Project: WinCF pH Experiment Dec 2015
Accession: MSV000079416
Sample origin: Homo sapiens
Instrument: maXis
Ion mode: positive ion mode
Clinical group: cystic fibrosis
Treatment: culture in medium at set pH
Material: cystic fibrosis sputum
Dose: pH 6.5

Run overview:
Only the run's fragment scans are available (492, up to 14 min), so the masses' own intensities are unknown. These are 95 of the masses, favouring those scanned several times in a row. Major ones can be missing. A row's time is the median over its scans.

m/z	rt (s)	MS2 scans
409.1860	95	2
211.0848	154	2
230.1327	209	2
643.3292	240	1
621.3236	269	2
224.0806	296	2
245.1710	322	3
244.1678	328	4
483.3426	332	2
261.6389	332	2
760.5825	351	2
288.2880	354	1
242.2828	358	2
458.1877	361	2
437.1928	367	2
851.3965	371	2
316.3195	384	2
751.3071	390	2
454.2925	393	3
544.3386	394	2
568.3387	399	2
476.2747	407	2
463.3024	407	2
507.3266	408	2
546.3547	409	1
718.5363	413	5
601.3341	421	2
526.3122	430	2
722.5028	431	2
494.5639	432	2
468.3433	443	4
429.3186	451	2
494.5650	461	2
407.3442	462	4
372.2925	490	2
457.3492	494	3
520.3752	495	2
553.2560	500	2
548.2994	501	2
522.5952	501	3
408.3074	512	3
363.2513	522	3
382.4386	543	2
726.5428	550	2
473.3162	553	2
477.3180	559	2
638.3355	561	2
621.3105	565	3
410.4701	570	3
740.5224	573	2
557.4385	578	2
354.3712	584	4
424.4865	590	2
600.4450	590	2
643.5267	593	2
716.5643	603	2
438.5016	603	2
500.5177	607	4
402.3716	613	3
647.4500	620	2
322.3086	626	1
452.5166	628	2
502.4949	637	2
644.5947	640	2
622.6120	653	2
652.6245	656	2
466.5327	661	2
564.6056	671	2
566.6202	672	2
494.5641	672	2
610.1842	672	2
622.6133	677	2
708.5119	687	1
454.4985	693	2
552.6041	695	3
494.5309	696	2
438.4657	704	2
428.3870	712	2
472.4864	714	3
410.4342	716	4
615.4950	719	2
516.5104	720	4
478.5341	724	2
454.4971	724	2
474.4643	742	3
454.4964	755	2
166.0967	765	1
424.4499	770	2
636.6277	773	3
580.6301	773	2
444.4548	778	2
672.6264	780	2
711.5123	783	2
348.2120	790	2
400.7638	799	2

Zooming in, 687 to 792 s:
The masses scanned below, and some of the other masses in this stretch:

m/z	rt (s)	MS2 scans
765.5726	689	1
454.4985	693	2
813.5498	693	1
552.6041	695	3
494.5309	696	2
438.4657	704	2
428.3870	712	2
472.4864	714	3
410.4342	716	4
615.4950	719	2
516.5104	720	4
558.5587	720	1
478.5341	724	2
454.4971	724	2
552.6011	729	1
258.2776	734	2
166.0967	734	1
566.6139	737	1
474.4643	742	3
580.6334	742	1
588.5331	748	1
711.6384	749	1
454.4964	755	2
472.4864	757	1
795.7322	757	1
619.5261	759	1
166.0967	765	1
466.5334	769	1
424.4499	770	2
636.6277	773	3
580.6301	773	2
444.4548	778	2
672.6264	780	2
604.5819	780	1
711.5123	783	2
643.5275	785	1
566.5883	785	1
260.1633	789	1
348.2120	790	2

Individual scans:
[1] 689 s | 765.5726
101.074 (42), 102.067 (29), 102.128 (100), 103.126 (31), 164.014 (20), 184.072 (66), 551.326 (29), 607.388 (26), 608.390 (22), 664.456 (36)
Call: Tentatively the lipid PS O-34:1 (C40H78NO9P, [M+NH4]+).
Fragment ions: m/z 102.128 C6H16N+ | m/z 184.072 C5H15NO4P+ | m/z 608.390 C30H59NO9P+ | m/z 664.456 C34H67NO9P+

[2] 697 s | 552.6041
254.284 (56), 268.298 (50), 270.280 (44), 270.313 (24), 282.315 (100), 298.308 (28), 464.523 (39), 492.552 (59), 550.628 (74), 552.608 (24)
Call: Ion formula probably C37H78NO+.
Fragment ions: m/z 254.284 C17H36N+ | m/z 268.298 C18H38N+ | m/z 270.280 C17H36NO+ | m/z 270.313 C18H40N+ | m/z 282.315 C19H40N+ | m/z 298.308 C19H40NO+ | m/z 492.552 C34H70N+ | m/z 552.608 C37H78NO+ precursor

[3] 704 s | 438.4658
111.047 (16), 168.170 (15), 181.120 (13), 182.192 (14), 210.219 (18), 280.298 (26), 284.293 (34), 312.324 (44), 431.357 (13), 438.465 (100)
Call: Ion formula probably C29H60NO+.

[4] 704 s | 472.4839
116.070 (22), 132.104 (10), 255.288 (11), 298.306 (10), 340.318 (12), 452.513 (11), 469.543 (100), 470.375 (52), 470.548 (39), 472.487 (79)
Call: Fragments with one fitting formula: 116.070 C5H10NO2+. No formula scored well. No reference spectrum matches.

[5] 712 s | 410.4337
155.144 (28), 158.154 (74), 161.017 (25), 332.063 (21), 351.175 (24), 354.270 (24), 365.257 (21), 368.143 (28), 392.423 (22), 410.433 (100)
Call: Ion formula probably C27H56NO+. Much of the strong signal is not assigned to this ion.

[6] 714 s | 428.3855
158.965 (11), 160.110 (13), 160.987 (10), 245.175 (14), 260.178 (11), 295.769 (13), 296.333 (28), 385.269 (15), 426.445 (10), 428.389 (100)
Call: Ion formula probably C29H50NO+.

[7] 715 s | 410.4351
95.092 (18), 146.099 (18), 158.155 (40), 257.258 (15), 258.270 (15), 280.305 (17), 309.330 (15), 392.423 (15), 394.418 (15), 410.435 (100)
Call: Ion formula probably C27H56NO+. This scan alone may not settle the call. Much of the strong signal is not assigned to this ion.

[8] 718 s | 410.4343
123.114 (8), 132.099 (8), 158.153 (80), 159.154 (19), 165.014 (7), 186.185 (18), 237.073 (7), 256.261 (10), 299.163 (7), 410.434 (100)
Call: Ion formula probably C27H56NO+. Class: Fatty Acyls.
Fragment ions: m/z 158.153 C9H20NO+ | m/z 186.185 C11H24NO+ | m/z 256.261 C16H34NO+ | m/z 410.434 C27H56NO+ precursor
Possible structures for C27H55NO [M+H]+ (probability): 2-heptyl-3-methylnonadecanamide, CCCCCCCCCCCCCCCCC(C)C(CCCCCCC)C(N)=O (0.04) | N-octadecylnonanamide, CCCCCCCCCCCCCCCCCCNC(=O)CCCCCCCC (0.04) | heptacosanamide, CCCCCCCCCCCCCCCCCCCCCCCCCCC(N)=O (0.03) | none of these (0.89)

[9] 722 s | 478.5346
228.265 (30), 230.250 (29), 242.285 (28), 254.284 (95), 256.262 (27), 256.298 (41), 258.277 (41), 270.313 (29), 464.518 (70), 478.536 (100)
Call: Tentative formulas, best first: C33H68N+, score 0.31. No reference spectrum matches.

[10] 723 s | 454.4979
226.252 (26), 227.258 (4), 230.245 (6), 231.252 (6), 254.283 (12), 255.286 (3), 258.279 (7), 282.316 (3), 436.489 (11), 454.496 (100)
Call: Ion C30H64NO+, likely [M+H]+ of C30H63NO; structure open. Class: Organonitrogen compounds.
Fragment ions: m/z 226.252 C15H32N+ | m/z 254.283 C17H36N+ | m/z 258.279 C16H36NO+ | m/z 282.316 C19H40N+ | m/z 436.489 C30H62N+ | m/z 454.496 C30H64NO+ precursor
Possible structures for C30H63NO [M+H]+ (probability): N-tetradecylhexadecan-1-amine oxide, CCCCCCCCCCCCCCCC[NH+]([O-])CCCCCCCCCCCCCC (0.27) | CCCCCCCCCCCCCCCCCC[NH+]([O-])CCCCCCCCCCCC (in silico) (0.03) | none of these (0.70)

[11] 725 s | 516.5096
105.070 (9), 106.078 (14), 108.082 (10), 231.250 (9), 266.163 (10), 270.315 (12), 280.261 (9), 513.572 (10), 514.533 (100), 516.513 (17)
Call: Fragments with one fitting formula: 105.070 C8H9+. No formula scored well. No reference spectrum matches.

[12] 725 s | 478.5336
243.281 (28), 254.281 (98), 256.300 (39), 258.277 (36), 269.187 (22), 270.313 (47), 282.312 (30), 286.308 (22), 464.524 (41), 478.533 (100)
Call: Ion formula probably C33H68N+. Much of the strong signal is not assigned to this ion.

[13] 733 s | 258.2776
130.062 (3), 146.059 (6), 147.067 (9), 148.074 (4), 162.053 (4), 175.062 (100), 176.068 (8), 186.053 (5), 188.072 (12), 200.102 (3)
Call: Ion formula probably C16H36NO+. Much of the strong signal is not assigned to this ion.

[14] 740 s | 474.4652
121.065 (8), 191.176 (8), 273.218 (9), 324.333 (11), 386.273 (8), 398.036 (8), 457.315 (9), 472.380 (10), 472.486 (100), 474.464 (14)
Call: No formula scored well. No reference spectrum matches.

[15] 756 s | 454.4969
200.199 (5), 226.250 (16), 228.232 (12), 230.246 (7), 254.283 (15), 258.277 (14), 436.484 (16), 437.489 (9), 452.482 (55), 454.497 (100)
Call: Ion C30H64NO+, likely [M+H]+ of C30H63NO; structure open.

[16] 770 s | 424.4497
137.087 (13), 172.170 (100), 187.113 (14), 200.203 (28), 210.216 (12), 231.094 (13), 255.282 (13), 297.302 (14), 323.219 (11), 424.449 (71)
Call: Ion formula probably C28H58NO+. This scan alone may not settle the call.

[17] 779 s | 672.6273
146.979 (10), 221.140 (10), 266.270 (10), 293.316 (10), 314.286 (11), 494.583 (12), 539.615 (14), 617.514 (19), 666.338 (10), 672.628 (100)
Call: Ion formula probably C42H83NNaO3+. Another ion of the same compound would help confirm this.

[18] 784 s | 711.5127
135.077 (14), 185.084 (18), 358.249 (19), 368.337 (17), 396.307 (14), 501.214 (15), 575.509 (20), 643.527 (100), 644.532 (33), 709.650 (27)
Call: No formula scored well. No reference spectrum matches.

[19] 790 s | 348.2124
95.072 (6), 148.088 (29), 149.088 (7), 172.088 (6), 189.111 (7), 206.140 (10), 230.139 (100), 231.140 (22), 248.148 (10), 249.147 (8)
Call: Tentative formulas, best first: C20H30NO4+, score 0.13. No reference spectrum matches.

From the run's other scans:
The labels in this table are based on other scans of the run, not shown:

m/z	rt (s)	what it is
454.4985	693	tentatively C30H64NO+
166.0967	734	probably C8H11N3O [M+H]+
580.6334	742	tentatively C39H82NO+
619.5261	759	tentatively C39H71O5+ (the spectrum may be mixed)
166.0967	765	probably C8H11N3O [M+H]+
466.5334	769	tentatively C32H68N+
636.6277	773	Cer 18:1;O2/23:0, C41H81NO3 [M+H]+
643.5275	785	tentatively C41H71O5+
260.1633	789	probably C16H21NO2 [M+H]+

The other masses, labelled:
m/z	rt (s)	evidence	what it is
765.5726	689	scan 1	tentatively PS O-34:1, C40H78NO9P [M+NH4]+
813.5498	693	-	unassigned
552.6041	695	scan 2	tentatively C37H78NO+
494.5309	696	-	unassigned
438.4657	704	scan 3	tentatively C29H60NO+
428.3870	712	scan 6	tentatively C29H50NO+
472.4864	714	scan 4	unassigned
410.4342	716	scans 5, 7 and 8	tentatively C27H56NO+ (the spectrum may be mixed)
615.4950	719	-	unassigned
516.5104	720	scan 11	unassigned
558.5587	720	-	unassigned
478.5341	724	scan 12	tentatively C33H68N+ (the spectrum may be mixed)
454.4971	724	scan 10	probably C30H63NO [M+H]+
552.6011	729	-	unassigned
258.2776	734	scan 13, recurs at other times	tentatively C16H36NO+ (the spectrum may be mixed) (perhaps background, or a peak's tail)
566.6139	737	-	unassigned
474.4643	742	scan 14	unassigned
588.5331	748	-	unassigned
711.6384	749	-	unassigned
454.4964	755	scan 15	probably C30H63NO [M+H]+
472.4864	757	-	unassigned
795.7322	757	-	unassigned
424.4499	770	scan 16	tentatively C28H58NO+
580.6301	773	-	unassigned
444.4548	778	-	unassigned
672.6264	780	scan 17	tentatively C42H83NNaO3+
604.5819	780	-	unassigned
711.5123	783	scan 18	unassigned
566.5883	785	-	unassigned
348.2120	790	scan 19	unassigned